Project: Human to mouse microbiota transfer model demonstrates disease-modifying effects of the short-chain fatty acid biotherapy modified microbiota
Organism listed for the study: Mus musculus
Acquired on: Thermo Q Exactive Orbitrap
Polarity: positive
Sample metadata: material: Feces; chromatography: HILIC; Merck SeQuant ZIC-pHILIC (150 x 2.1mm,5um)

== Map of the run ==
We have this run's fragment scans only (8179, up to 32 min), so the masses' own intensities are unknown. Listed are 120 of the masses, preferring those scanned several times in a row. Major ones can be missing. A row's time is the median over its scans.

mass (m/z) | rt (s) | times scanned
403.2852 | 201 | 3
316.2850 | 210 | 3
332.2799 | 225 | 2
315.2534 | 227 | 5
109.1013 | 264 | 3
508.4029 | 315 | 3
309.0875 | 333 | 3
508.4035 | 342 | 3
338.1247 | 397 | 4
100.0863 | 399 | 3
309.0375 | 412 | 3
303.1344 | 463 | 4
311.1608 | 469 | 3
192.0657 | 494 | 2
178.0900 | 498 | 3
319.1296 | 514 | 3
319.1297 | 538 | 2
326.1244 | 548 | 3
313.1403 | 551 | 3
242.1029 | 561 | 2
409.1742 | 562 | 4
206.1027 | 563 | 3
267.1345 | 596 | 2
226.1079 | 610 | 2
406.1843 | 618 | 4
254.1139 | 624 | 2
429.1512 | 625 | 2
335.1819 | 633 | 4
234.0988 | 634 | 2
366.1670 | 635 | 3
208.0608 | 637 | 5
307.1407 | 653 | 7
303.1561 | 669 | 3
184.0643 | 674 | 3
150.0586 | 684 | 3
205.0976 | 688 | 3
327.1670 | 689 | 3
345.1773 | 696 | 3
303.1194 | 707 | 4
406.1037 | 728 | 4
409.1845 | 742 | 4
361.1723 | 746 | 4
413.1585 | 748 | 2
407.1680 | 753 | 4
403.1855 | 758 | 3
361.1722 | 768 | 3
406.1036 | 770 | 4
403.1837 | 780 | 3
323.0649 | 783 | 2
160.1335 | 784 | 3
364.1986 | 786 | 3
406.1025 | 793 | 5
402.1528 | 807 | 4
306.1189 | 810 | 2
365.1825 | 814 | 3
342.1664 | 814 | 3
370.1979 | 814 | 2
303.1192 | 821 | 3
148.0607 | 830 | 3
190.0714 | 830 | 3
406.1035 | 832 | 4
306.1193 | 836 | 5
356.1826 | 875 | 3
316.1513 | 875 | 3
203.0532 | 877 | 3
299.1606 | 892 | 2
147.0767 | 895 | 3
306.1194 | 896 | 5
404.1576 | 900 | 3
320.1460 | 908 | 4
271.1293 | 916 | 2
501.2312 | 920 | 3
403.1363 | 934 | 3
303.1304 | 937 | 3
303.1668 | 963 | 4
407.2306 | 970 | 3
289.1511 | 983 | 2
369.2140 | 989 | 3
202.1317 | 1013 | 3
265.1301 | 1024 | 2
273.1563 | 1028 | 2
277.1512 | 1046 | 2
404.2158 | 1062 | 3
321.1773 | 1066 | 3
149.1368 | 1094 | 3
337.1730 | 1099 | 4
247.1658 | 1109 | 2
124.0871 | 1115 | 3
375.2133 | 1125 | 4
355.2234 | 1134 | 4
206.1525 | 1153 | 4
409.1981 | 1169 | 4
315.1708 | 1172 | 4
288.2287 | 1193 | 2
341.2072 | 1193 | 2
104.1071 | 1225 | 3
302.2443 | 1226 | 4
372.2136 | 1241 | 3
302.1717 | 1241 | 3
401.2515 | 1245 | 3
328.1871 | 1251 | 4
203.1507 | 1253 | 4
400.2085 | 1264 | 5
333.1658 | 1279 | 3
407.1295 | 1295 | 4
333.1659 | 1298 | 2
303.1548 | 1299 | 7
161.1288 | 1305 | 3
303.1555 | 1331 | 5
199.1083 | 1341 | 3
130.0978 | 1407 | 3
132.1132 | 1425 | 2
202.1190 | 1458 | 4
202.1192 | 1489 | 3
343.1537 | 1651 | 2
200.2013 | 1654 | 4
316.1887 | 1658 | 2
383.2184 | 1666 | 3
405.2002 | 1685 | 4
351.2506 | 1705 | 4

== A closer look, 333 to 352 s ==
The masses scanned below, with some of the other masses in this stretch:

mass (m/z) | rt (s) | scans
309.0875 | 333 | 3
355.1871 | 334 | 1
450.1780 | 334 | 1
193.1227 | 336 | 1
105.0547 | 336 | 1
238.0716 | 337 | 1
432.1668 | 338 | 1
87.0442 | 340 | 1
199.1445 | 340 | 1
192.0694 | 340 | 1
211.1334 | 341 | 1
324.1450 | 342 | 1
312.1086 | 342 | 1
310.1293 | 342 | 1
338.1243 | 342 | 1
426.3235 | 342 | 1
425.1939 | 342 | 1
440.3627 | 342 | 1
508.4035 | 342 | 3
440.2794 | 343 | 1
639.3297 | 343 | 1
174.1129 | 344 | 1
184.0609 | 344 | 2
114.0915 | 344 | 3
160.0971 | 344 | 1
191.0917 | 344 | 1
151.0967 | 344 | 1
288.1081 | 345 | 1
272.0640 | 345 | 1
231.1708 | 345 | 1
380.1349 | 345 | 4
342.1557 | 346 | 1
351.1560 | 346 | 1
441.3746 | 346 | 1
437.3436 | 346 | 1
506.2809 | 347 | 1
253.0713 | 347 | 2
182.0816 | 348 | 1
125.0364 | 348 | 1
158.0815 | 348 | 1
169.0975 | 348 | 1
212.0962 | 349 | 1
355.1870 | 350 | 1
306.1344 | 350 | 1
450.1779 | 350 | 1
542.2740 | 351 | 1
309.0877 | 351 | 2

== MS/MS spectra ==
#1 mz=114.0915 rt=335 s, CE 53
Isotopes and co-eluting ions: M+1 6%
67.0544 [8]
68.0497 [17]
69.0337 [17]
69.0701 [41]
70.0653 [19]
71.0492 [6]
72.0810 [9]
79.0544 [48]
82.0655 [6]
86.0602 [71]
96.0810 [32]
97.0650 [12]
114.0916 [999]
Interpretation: Composition C6H12NO+; not identified further. (p = 1.00).
Assigned peaks: 67.0544 C5H7+ (loss of CH5NO); 68.0497 C4H6N+ (loss of C2H6O); 69.0337 C4H5O+ (loss of C2H7N); 69.0701 C5H9+ (loss of CH3NO); 70.0653 C4H8N+ (loss of C2H4O); 71.0492 C4H7O+ (loss of C2H5N); 72.0810 C4H10N+ (loss of C2H2O); 79.0544 C6H7+ (loss of H2O + NH3); 82.0655 C5H8N+ (loss of CH4O); 86.0602 C4H8NO+ (loss of C2H4); 96.0810 C6H10N+ (loss of H2O); 97.0650 C6H9O+ (loss of NH3); 114.0916 C6H12NO+ (precursor)

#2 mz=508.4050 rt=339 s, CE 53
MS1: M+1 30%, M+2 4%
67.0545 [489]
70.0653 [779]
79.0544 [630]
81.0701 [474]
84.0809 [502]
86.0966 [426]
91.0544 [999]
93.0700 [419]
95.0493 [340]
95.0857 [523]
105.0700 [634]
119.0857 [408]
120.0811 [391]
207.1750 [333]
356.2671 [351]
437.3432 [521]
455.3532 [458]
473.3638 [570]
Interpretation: By mass alone: 120.0811 C8H10N+, 119.0857 C9H11+, 105.0700 C8H9+, 95.0857 C7H11+, 95.0493 C6H7O+, 93.0700 C7H9+, 91.0544 C7H7+, 86.0966 C5H12N+, 84.0809 C5H10N+, 81.0701 C6H9+, 79.0544 C6H7+, 70.0653 C4H8N+, 67.0545 C5H7+. No formula scored well. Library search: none.

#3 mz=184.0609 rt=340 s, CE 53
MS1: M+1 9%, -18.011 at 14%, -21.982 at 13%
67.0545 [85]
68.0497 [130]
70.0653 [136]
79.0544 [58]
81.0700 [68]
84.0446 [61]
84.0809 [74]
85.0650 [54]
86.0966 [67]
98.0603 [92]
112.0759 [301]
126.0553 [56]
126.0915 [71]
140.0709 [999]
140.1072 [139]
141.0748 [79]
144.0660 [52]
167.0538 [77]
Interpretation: Ion formula probably C8H10NO4+. (p = 0.69).
Assigned peaks: 67.0545 C5H7+ (loss of C3H3NO4); 68.0497 C4H6N+ (loss of C4H4O4); 70.0653 C4H8N+ (loss of C4H2O4); 79.0544 C6H7+ (loss of C2H3NO4); 81.0700 C6H9+ (loss of C2HNO4); 84.0446 C4H6NO+ (loss of C4H4O3); 84.0809 C5H10N+ (loss of C3O4); 85.0650 C5H9O+ (loss of C3HNO3); 98.0603 C5H8NO+ (loss of C3H2O3); 112.0759 C6H10NO+ (loss of C2O3); 126.0553 C6H8NO2+ (loss of C2H2O2); 140.0709 C7H10NO2+ (loss of CO2)

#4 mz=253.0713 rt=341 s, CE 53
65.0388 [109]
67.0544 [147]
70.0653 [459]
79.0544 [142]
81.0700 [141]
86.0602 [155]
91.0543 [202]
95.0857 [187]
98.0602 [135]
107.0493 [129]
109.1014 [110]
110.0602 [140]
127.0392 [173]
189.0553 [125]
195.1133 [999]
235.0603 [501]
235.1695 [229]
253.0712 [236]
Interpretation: Neutral losses: H2O to 235.0603. By mass alone: 127.0392 C6H7O3+, 110.0602 C6H8NO+, 107.0493 C7H7O+, 98.0602 C5H8NO+, 95.0857 C7H11+, 91.0543 C7H7+, 86.0602 C4H8NO+, 81.0700 C6H9+, 79.0544 C6H7+, 70.0653 C4H8N+, 67.0544 C5H7+, 65.0388 C5H5+. No formula scored well. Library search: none. The spectrum may be mixed.

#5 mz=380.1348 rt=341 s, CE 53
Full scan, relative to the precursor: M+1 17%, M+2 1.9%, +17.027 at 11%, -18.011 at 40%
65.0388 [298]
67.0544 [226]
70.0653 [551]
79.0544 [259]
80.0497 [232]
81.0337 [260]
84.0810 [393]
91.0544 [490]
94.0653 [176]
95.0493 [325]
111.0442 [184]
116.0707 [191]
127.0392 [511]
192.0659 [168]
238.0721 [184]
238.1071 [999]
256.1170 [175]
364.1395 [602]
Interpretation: Level 4: C18H22NO8+.
Assigned peaks: 65.0388 C5H5+; 67.0544 C5H7+; 79.0544 C6H7+; 81.0337 C5H5O+; 91.0544 C7H7+; 95.0493 C6H7O+; 111.0442 C6H7O2+; 127.0392 C6H7O3+; 192.0659 C10H10NO3+ (loss of C8H12O5); 238.0721 C11H12NO5+ (loss of C7H10O3); 238.1071 C12H16NO4+ (loss of C6H6O4)

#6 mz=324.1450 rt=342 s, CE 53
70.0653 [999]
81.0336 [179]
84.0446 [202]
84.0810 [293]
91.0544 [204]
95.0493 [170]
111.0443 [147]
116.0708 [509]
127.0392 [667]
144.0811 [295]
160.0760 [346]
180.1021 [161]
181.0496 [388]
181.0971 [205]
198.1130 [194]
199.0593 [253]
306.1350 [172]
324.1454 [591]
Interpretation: Ion formula probably C16H22NO6+. This ion alone may not settle the call. (p = 0.76) The spectrum may be mixed.
Assigned peaks: 70.0653 C4H8N+; 81.0336 C5H5O+; 84.0446 C4H6NO+; 84.0810 C5H10N+; 91.0544 C7H7+; 95.0493 C6H7O+; 111.0443 C6H7O2+; 116.0708 C5H10NO2+; 127.0392 C6H7O3+ (loss of C10H15NO3); 144.0811 C10H10N+ (loss of C6H12O6); 160.0760 C10H10NO+ (loss of C6H12O5); 180.1021 C10H14NO2+ (loss of C6H8O4); 181.0496 C9H9O4+ (loss of C7H13NO2); 198.1130 C10H16NO3+ (loss of C6H6O3); 306.1350 C16H20NO5+ (loss of H2O); 324.1454 C16H22NO6+ (precursor)

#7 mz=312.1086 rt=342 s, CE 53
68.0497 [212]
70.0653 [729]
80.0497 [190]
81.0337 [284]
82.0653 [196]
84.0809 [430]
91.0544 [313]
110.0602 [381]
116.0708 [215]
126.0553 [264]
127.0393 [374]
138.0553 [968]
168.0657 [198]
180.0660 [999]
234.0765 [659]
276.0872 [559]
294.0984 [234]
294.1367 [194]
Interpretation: Ion C14H18NO7+, likely [M+H]+ of C14H17NO7; structure open. (p = 0.77) The spectrum may be mixed.
Assigned peaks: 68.0497 C4H6N+; 70.0653 C4H8N+; 80.0497 C5H6N+; 81.0337 C5H5O+; 82.0653 C5H8N+; 84.0809 C5H10N+; 91.0544 C7H7+; 110.0602 C6H8NO+; 116.0708 C5H10NO2+ (loss of C9H8O5); 126.0553 C6H8NO2+ (loss of C8H10O5); 127.0393 C6H7O3+ (loss of C8H11NO4); 138.0553 C7H8NO2+ (loss of C7H10O5); 168.0657 C8H10NO3+ (loss of C6H8O4); 180.0660 C9H10NO3+ (loss of C5H8O4); 234.0765 C12H12NO4+ (loss of C2H6O3); 276.0872 C14H14NO5+ (loss of 2 H2O); 294.0984 C14H16NO6+ (loss of H2O)

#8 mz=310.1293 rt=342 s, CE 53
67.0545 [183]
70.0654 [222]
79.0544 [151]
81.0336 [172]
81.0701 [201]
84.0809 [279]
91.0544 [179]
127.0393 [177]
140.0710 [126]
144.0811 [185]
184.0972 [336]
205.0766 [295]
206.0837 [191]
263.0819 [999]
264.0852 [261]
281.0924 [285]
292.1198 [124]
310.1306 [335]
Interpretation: By mass alone: 144.0811 C10H10N+, 140.0710 C7H10NO2+, 127.0393 C6H7O3+, 91.0544 C7H7+, 84.0809 C5H10N+, 81.0701 C6H9+, 81.0336 C5H5O+, 79.0544 C6H7+, 70.0654 C4H8N+, 67.0545 C5H7+. No formula scored well. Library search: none. The spectrum may be mixed.

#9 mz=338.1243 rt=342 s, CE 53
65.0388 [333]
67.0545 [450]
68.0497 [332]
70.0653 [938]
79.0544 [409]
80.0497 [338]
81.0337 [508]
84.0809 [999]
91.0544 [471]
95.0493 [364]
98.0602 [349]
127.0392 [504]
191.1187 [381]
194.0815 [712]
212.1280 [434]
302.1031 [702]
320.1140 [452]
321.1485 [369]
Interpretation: Neutral losses: H2O to 320.1140, 2 H2O to 302.1031. Formula candidates: C16H20NO7+, score 0.95. The first would be C16H19NO7 as [M+H]+. Assuming C16H20NO7+: assigned ions: 320.1140 C16H18NO6+, 302.1031 C16H16NO5+, 194.0815 C10H12NO3+, 127.0392 C6H7O3+, 98.0602 C5H8NO+, 95.0493 C6H7O+, 91.0544 C7H7+, 84.0809 C5H10N+, 81.0337 C5H5O+, 80.0497 C5H6N+, 79.0544 C6H7+, 70.0653 C4H8N+, 68.0497 C4H6N+, 67.0545 C5H7+, 65.0388 C5H5+. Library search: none. The spectrum may be mixed.

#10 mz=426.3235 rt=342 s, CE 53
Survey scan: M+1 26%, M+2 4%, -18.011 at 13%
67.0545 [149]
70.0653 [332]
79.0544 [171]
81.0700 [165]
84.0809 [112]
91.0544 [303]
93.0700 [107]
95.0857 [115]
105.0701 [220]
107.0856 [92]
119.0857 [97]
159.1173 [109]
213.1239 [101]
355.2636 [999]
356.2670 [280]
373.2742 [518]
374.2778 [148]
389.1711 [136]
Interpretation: Ion formula probably C24H44NO5+. (p = 0.71).
Assigned peaks: 67.0545 C5H7+; 79.0544 C6H7+; 81.0700 C6H9+; 91.0544 C7H7+; 93.0700 C7H9+; 95.0857 C7H11+; 105.0701 C8H9+; 107.0856 C8H11+; 119.0857 C9H11+; 159.1173 C12H15+; 355.2636 C24H35O2+; 373.2742 C24H37O3+ (loss of 2 H2O + NH3)

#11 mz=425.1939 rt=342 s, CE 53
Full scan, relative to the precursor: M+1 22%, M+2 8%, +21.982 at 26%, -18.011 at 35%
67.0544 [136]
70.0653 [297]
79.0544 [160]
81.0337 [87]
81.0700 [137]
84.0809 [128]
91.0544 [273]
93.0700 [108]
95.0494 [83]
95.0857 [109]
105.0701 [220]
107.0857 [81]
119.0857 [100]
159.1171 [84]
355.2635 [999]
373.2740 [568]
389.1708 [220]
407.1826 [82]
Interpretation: By mass alone: 159.1171 C12H15+, 119.0857 C9H11+, 107.0857 C8H11+, 105.0701 C8H9+, 95.0857 C7H11+, 95.0494 C6H7O+, 93.0700 C7H9+, 91.0544 C7H7+, 84.0809 C5H10N+, 81.0700 C6H9+, 81.0337 C5H5O+, 79.0544 C6H7+, 70.0653 C4H8N+, 67.0544 C5H7+. No formula scored well. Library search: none.

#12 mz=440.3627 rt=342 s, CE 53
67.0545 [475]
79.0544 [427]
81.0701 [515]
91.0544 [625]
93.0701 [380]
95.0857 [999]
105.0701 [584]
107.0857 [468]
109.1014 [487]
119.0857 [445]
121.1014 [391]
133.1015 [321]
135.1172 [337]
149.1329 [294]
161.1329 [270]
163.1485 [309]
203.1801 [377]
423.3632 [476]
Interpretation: By mass alone: 163.1485 C12H19+, 161.1329 C12H17+, 149.1329 C11H17+, 135.1172 C10H15+, 133.1015 C10H13+, 121.1014 C9H13+, 119.0857 C9H11+, 109.1014 C8H13+, 107.0857 C8H11+, 105.0701 C8H9+, 95.0857 C7H11+, 93.0701 C7H9+, 91.0544 C7H7+, 81.0701 C6H9+, 79.0544 C6H7+, 67.0545 C5H7+. No formula scored well. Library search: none. The spectrum may be mixed.

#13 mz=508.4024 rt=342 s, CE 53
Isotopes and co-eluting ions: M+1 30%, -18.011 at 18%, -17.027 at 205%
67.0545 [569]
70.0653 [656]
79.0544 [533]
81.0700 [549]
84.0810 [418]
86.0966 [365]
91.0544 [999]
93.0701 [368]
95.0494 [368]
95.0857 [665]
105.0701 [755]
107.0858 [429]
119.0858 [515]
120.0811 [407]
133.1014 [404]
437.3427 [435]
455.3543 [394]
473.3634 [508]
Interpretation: By mass alone: 133.1014 C10H13+, 120.0811 C8H10N+, 119.0858 C9H11+, 107.0858 C8H11+, 105.0701 C8H9+, 95.0857 C7H11+, 95.0494 C6H7O+, 93.0701 C7H9+, 91.0544 C7H7+, 86.0966 C5H12N+, 84.0810 C5H10N+, 81.0700 C6H9+, 79.0544 C6H7+, 70.0653 C4H8N+, 67.0545 C5H7+. No formula scored well. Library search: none.

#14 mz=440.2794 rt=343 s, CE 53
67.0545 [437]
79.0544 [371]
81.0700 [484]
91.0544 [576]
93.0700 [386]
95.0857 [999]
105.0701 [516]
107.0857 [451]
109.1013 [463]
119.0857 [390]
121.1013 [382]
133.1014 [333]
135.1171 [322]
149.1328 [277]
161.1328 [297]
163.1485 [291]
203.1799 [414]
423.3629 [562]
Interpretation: By mass alone: 163.1485 C12H19+, 161.1328 C12H17+, 149.1328 C11H17+, 135.1171 C10H15+, 133.1014 C10H13+, 121.1013 C9H13+, 119.0857 C9H11+, 109.1013 C8H13+, 107.0857 C8H11+, 105.0701 C8H9+, 95.0857 C7H11+, 93.0700 C7H9+, 91.0544 C7H7+, 81.0700 C6H9+, 79.0544 C6H7+, 67.0545 C5H7+. No formula scored well. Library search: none. The spectrum may be mixed.

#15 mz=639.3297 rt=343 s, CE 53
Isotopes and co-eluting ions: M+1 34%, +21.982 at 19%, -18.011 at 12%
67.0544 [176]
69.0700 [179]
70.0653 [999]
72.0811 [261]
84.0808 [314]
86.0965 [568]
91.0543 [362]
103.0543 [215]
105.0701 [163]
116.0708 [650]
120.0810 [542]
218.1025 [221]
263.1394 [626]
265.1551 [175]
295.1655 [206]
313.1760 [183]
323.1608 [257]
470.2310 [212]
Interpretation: By mass alone: 120.0810 C8H10N+, 116.0708 C5H10NO2+, 105.0701 C8H9+, 103.0543 C8H7+, 91.0543 C7H7+, 86.0965 C5H12N+, 84.0808 C5H10N+, 72.0811 C4H10N+, 70.0653 C4H8N+, 69.0700 C5H9+, 67.0544 C5H7+. Formula candidates: C35H47N2O9+, score 0.11. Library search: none.

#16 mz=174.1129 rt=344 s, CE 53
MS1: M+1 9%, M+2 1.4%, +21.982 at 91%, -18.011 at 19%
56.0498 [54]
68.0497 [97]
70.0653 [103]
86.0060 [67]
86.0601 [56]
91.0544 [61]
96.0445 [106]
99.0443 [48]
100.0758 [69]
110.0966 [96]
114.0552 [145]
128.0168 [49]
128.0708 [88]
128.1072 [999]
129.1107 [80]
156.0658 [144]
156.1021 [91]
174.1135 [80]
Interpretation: Ion C8H16NO3+, likely [M+H]+ of C8H15NO3; structure open. (p = 0.94).
Assigned peaks: 56.0498 C3H6N+ (loss of C5H10O3); 68.0497 C4H6N+ (loss of C4H10O3); 70.0653 C4H8N+ (loss of C4H8O3); 86.0601 C4H8NO+ (loss of C4H8O2); 91.0544 C7H7+; 96.0445 C5H6NO+; 99.0443 C5H7O2+ (loss of C3H9NO); 100.0758 C5H10NO+ (loss of C3H6O2); 110.0966 C7H12N+ (loss of CH2O2 + H2O); 114.0552 C5H8NO2+ (loss of C3H8O); 128.0708 C6H10NO2+ (loss of C2H6O); 128.1072 C7H14NO+ (loss of CH2O2); 156.1021 C8H14NO2+ (loss of H2O); 174.1135 C8H16NO3+ (precursor)
Structure candidates for C8H15NO3 [M+H]+, most likely first: 3-methyl-2-(2-oxopropylamino)butanoic acid, CC(=O)CNC(C(=O)O)C(C)C, p=0.05; N-acetyl-l-leucine, CC(=O)NC(CC(C)C)C(=O)O, p=0.05; none of these, p=0.90

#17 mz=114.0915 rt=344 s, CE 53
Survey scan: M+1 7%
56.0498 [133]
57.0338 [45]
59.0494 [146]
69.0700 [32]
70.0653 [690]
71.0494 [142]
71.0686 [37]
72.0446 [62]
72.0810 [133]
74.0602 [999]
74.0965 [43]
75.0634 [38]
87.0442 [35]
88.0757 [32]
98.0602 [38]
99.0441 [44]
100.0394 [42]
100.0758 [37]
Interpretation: Ion C6H12NO+, likely [M+H]+ of C6H11NO; structure open. (p = 1.00).
Assigned peaks: 56.0498 C3H6N+ (loss of C3H6O); 57.0338 C3H5O+ (loss of C3H7N); 59.0494 C3H7O+ (loss of C3H5N); 70.0653 C4H8N+ (loss of C2H4O); 71.0494 C4H7O+ (loss of C2H5N); 72.0446 C3H6NO+ (loss of C3H6); 72.0810 C4H10N+ (loss of C2H2O); 74.0602 C3H8NO+ (loss of C3H4)
Structure candidates for C6H11NO [M+H]+, most likely first: 2,4,5-trimethyl-2,5-dihydro-1,3-oxazole, CC1=NC(C)OC1C, p=0.14; none of these, p=0.86

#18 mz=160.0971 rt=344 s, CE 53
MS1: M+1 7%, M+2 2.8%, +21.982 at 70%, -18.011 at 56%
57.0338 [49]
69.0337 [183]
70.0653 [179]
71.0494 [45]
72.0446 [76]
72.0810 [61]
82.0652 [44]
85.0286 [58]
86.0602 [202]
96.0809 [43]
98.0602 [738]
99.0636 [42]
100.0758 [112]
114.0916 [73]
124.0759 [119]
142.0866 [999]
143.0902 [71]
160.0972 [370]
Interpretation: Composition C7H14NO3+; not identified further. (p = 1.00). Class: Pyrrolidines.
Assigned peaks: 57.0338 C3H5O+ (loss of C4H9NO2); 69.0337 C4H5O+ (loss of C3H9NO2); 70.0653 C4H8N+ (loss of C3H6O3); 71.0494 C4H7O+ (loss of C3H7NO2); 72.0446 C3H6NO+ (loss of C4H8O2); 72.0810 C4H10N+ (loss of C3H4O3); 82.0652 C5H8N+ (loss of C2H6O3); 85.0286 C4H5O2+ (loss of C3H9NO); 86.0602 C4H8NO+ (loss of C3H6O2); 96.0809 C6H10N+ (loss of CH2O2 + H2O); 98.0602 C5H8NO+ (loss of C2H6O2); 100.0758 C5H10NO+ (loss of C2H4O2); 114.0916 C6H12NO+ (loss of CH2O2); 124.0759 C7H10NO+ (loss of 2 H2O); 142.0866 C7H12NO2+ (loss of H2O); 160.0972 C7H14NO3+ (precursor)

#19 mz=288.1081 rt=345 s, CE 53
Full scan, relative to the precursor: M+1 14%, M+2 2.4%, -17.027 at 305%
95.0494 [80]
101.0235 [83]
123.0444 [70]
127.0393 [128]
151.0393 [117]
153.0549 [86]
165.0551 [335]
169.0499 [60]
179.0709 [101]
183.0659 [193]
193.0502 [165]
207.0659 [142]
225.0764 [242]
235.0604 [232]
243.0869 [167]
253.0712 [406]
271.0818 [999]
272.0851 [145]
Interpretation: Ion C12H18NO7+, likely [M+NH4]+ of C12H14O7; structure open. (p = 0.96).
Assigned peaks: 95.0494 C6H7O+ (loss of C6H11NO6); 101.0235 C4H5O3+ (loss of C8H13NO4); 123.0444 C7H7O2+ (loss of C5H11NO5); 127.0393 C6H7O3+ (loss of C6H11NO4); 151.0393 C8H7O3+ (loss of C4H11NO4); 153.0549 C8H9O3+ (loss of C4H9NO4); 165.0551 C9H9O3+ (loss of C3H9NO4); 169.0499 C8H9O4+ (loss of C4H9NO3); 179.0709 C10H11O3+ (loss of C2H7NO4); 183.0659 C9H11O4+ (loss of C3H7NO3); 193.0502 C10H9O4+; 207.0659 C11H11O4+; 225.0764 C11H13O5+ (loss of CH5NO2); 235.0604 C12H11O5+ (loss of 2 H2O + NH3); 243.0869 C11H15O6+ (loss of CH3NO); 253.0712 C12H13O6+ (loss of H2O + NH3); 271.0818 C12H15O7+ (loss of NH3)

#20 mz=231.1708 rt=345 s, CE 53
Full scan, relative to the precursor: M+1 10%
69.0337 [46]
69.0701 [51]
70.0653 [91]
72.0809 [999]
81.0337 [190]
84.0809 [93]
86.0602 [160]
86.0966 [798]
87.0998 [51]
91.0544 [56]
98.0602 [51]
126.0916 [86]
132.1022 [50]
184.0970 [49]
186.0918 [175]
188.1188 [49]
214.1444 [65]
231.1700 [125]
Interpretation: Composition C11H23N2O3+; not identified further. (p = 1.00). Class: Carboxylic acids and derivatives.
Assigned peaks: 69.0337 C4H5O+ (loss of C7H18N2O2); 69.0701 C5H9+ (loss of C6H14N2O3); 70.0653 C4H8N+ (loss of C7H15NO3); 72.0809 C4H10N+ (loss of C7H13NO3); 81.0337 C5H5O+; 84.0809 C5H10N+ (loss of C6H13NO3); 86.0602 C4H8NO+ (loss of C7H15NO2); 86.0966 C5H12N+ (loss of C6H11NO3); 91.0544 C7H7+; 98.0602 C5H8NO+ (loss of C6H15NO2); 126.0916 C7H12NO+ (loss of C4H11NO2); 132.1022 C6H14NO2+ (loss of C5H9NO); 214.1444 C11H20NO3+ (loss of NH3); 231.1700 C11H23N2O3+ (precursor)

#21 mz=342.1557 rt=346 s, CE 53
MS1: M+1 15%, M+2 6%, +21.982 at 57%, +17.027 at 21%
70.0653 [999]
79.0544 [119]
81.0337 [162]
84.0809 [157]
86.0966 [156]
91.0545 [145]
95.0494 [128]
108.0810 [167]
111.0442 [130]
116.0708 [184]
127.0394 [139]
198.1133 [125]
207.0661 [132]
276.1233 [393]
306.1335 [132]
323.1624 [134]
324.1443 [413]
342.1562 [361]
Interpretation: Ion C16H24NO7+, likely [M+H]+ of C16H23NO7; structure open. (p = 0.78).
Assigned peaks: 70.0653 C4H8N+; 79.0544 C6H7+; 81.0337 C5H5O+; 84.0809 C5H10N+; 86.0966 C5H12N+; 91.0545 C7H7+; 95.0494 C6H7O+; 108.0810 C7H10N+; 111.0442 C6H7O2+; 116.0708 C5H10NO2+; 127.0394 C6H7O3+; 198.1133 C10H16NO3+ (loss of C6H8O4); 207.0661 C11H11O4+ (loss of C5H13NO3); 276.1233 C15H18NO4+; 306.1335 C16H20NO5+ (loss of 2 H2O); 324.1443 C16H22NO6+ (loss of H2O); 342.1562 C16H24NO7+ (precursor)

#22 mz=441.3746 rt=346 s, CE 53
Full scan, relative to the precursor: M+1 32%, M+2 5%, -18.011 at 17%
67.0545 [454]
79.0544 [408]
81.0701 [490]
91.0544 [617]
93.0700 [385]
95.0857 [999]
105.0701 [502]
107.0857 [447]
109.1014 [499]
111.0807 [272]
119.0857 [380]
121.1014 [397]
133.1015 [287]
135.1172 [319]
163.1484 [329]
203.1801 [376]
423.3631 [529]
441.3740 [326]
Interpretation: Level 4: C30H49O2+.
Assigned peaks: 67.0545 C5H7+; 79.0544 C6H7+; 81.0701 C6H9+; 91.0544 C7H7+; 93.0700 C7H9+; 95.0857 C7H11+; 105.0701 C8H9+; 107.0857 C8H11+; 109.1014 C8H13+; 111.0807 C7H11O+; 119.0857 C9H11+; 121.1014 C9H13+; 133.1015 C10H13+; 135.1172 C10H15+; 163.1484 C12H19+; 203.1801 C15H23+; 423.3631 C30H47O+ (loss of H2O); 441.3740 C30H49O2+ (precursor)

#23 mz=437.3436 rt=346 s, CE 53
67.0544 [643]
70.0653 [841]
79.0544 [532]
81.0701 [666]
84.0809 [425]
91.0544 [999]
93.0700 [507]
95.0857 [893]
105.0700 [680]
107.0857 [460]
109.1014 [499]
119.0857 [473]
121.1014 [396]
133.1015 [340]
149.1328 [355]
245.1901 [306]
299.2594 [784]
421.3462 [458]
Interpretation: By mass alone: 149.1328 C11H17+, 133.1015 C10H13+, 121.1014 C9H13+, 119.0857 C9H11+, 109.1014 C8H13+, 107.0857 C8H11+, 105.0700 C8H9+, 95.0857 C7H11+, 93.0700 C7H9+, 91.0544 C7H7+, 84.0809 C5H10N+, 81.0701 C6H9+, 79.0544 C6H7+, 70.0653 C4H8N+, 67.0544 C5H7+. No formula scored well. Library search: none. The spectrum may be mixed.

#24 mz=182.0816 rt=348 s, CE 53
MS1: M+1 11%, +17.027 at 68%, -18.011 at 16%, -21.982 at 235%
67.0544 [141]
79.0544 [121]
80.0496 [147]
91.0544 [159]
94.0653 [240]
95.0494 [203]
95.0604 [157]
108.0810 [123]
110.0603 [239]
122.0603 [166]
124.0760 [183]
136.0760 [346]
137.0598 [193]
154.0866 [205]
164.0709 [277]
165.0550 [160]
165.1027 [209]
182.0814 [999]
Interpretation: Ion C9H12NO3+, likely [M+H]+ of C9H11NO3; structure open. (p = 0.85).
Assigned peaks: 67.0544 C5H7+ (loss of C4H5NO3); 79.0544 C6H7+ (loss of C3H5NO3); 80.0496 C5H6N+ (loss of C4H6O3); 91.0544 C7H7+ (loss of C2H5NO3); 94.0653 C6H8N+ (loss of C3H4O3); 95.0494 C6H7O+ (loss of C3H5NO2); 108.0810 C7H10N+ (loss of C2H2O3); 110.0603 C6H8NO+ (loss of C3H4O2); 122.0603 C7H8NO+ (loss of C2H4O2); 124.0760 C7H10NO+ (loss of C2H2O2); 136.0760 C8H10NO+ (loss of CH2O2); 137.0598 C8H9O2+ (loss of CH3NO); 154.0866 C8H12NO2+ (loss of CO); 164.0709 C9H10NO2+ (loss of H2O); 165.0550 C9H9O3+ (loss of NH3); 182.0814 C9H12NO3+ (precursor)
Structure candidates for C9H11NO3 [M+H]+, most likely first: Tyrosine, NC(Cc1ccc(O)cc1)C(=O)O, p=0.17; none of these, p=0.83

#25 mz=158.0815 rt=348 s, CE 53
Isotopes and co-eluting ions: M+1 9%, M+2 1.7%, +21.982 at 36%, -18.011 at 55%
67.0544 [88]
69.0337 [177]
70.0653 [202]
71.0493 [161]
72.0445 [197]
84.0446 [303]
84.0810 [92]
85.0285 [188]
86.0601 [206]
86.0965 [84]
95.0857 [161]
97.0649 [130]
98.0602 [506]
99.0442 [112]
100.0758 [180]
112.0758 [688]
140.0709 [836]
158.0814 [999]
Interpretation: Ion C7H12NO3+, likely [M+H]+ of C7H11NO3; structure open. (p = 0.84).
Assigned peaks: 67.0544 C5H7+ (loss of C2H5NO3); 69.0337 C4H5O+ (loss of C3H7NO2); 70.0653 C4H8N+ (loss of C3H4O3); 71.0493 C4H7O+ (loss of C3H5NO2); 72.0445 C3H6NO+ (loss of C4H6O2); 84.0446 C4H6NO+ (loss of C3H6O2); 84.0810 C5H10N+ (loss of C2H2O3); 85.0285 C4H5O2+ (loss of C3H7NO); 86.0601 C4H8NO+ (loss of C3H4O2); 86.0965 C5H12N+ (loss of C2O3); 97.0649 C6H9O+ (loss of CH3NO2); 98.0602 C5H8NO+ (loss of C2H4O2); 99.0442 C5H7O2+ (loss of C2H5NO); 100.0758 C5H10NO+ (loss of C2H2O2); 112.0758 C6H10NO+ (loss of CH2O2); 140.0709 C7H10NO2+ (loss of H2O); 158.0814 C7H12NO3+ (precursor)

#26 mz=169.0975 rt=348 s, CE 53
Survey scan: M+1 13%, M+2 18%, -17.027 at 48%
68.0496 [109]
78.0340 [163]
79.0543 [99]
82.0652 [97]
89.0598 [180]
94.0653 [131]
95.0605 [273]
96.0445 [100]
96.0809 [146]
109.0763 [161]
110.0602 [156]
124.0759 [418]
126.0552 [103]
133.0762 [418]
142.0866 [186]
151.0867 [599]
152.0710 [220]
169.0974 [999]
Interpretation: Ion C8H13N2O2+, likely [M+H]+ of C8H12N2O2; structure open. (p = 0.85).
Assigned peaks: 68.0496 C4H6N+ (loss of C4H7NO2); 78.0340 C5H4N+ (loss of C3H9NO2); 79.0543 C6H7+ (loss of C2H6N2O2); 82.0652 C5H8N+ (loss of C3H5NO2); 94.0653 C6H8N+ (loss of C2H5NO2); 95.0605 C5H7N2+ (loss of C3H6O2); 96.0445 C5H6NO+ (loss of C3H7NO); 96.0809 C6H10N+ (loss of C2H3NO2); 109.0763 C6H9N2+ (loss of C2H4O2); 110.0602 C6H8NO+ (loss of C2H5NO); 124.0759 C7H10NO+ (loss of CH3NO); 126.0552 C6H8NO2+ (loss of C2H5N); 133.0762 C8H9N2+ (loss of 2 H2O); 142.0866 C7H12NO2+ (loss of HCN); 151.0867 C8H11N2O+ (loss of H2O); 152.0710 C8H10NO2+ (loss of NH3); 169.0974 C8H13N2O2+ (precursor)
Structure candidates for C8H12N2O2 [M+H]+, most likely first: 2-[5-(2-hydroxyethyl)pyrazin-2-yl]ethanol, OCCc1cnc(CCO)cn1, p=0.15; none of these, p=0.85

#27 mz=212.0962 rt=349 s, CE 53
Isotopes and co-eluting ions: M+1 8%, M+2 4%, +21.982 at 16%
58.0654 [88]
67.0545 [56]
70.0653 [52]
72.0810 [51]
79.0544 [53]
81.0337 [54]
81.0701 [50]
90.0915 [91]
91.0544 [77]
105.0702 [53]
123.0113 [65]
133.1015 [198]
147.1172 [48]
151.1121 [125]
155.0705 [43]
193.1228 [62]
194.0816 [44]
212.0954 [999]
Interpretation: By mass alone: 151.1121 C10H15O+, 147.1172 C11H15+, 133.1015 C10H13+, 105.0702 C8H9+, 91.0544 C7H7+, 90.0915 C4H12NO+, 81.0701 C6H9+, 79.0544 C6H7+, 72.0810 C4H10N+, 70.0653 C4H8N+, 67.0545 C5H7+, 58.0654 C3H8N+. No formula scored well. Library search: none.

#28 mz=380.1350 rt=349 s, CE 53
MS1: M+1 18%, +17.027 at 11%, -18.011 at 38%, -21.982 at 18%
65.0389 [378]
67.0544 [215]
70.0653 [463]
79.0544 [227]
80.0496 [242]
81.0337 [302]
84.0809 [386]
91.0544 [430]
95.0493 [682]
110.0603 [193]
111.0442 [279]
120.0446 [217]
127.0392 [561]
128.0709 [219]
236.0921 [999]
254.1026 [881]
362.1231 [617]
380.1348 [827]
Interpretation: Ion formula probably C18H22NO8+. (p = 0.50).
Assigned peaks: 65.0389 C5H5+; 67.0544 C5H7+; 70.0653 C4H8N+; 79.0544 C6H7+; 80.0496 C5H6N+; 81.0337 C5H5O+; 84.0809 C5H10N+; 91.0544 C7H7+; 95.0493 C6H7O+; 110.0603 C6H8NO+; 111.0442 C6H7O2+; 120.0446 C7H6NO+; 127.0392 C6H7O3+; 128.0709 C6H10NO2+; 236.0921 C12H14NO4+ (loss of C6H8O4); 254.1026 C12H16NO5+ (loss of C6H6O3); 362.1231 C18H20NO7+ (loss of H2O); 380.1348 C18H22NO8+ (precursor)

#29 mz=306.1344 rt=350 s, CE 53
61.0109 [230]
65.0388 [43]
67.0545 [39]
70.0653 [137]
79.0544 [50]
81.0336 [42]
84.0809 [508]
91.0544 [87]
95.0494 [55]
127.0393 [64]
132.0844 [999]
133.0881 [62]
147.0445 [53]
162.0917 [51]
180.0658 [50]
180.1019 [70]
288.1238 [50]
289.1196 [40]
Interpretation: By mass alone: 127.0393 C6H7O3+, 95.0494 C6H7O+, 91.0544 C7H7+, 84.0809 C5H10N+, 70.0653 C4H8N+. No formula scored well. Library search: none. The spectrum may be mixed.

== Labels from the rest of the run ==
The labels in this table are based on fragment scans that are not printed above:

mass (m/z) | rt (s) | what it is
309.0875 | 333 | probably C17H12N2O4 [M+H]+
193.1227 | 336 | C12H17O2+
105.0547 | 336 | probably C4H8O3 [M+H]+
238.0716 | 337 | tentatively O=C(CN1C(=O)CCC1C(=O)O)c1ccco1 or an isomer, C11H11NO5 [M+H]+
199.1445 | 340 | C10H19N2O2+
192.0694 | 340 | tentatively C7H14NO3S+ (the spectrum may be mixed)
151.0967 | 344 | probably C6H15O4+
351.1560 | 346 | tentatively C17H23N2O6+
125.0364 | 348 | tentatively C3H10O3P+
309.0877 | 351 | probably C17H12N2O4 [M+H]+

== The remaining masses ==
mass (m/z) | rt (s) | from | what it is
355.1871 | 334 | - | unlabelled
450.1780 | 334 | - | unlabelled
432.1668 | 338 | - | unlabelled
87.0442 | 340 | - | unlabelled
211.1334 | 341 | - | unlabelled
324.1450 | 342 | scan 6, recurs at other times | tentatively C16H22NO6+ (the spectrum may be mixed) (perhaps background, or a peak's tail)
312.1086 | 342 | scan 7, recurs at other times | probably C14H17NO7 [M+H]+ (the spectrum may be mixed) (perhaps background, or a peak's tail)
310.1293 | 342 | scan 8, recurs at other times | unlabelled (perhaps background, or a peak's tail)
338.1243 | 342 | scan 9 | unlabelled
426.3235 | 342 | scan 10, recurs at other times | tentatively C24H44NO5+ (perhaps background, or a peak's tail)
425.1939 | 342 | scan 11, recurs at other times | unlabelled (perhaps background, or a peak's tail)
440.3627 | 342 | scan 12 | unlabelled
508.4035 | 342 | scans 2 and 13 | unlabelled
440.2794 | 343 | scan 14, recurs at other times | unlabelled (perhaps background, or a peak's tail)
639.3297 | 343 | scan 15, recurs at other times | unlabelled (perhaps background, or a peak's tail)
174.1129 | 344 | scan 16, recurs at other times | probably C8H15NO3 [M+H]+ (perhaps background, or a peak's tail)
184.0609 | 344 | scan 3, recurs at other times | tentatively C8H10NO4+ (perhaps background, or a peak's tail)
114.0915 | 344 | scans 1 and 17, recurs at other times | probably C6H11NO [M+H]+ (perhaps background, or a peak's tail)
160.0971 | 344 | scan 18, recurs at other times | C7H14NO3+ (perhaps background, or a peak's tail)
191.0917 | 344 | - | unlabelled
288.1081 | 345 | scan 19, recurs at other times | probably C12H14O7 [M+NH4]+ (perhaps background, or a peak's tail)
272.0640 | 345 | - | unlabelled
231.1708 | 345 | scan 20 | C11H23N2O3+
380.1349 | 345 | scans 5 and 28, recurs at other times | C18H22NO8+ (perhaps background, or a peak's tail)
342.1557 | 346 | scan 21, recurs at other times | probably C16H23NO7 [M+H]+ (perhaps background, or a peak's tail)
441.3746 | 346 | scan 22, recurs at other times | C30H49O2+ (perhaps background, or a peak's tail)
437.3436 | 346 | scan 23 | unlabelled
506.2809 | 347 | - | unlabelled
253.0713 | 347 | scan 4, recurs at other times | unlabelled (perhaps background, or a peak's tail)
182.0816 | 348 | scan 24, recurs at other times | probably C9H11NO3 [M+H]+ (perhaps background, or a peak's tail)
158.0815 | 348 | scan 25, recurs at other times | probably C7H11NO3 [M+H]+ (perhaps background, or a peak's tail)
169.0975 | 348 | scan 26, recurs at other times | probably C8H12N2O2 [M+H]+ (perhaps background, or a peak's tail)
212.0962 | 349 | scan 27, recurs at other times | unlabelled (perhaps background, or a peak's tail)
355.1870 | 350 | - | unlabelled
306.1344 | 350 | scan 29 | unlabelled
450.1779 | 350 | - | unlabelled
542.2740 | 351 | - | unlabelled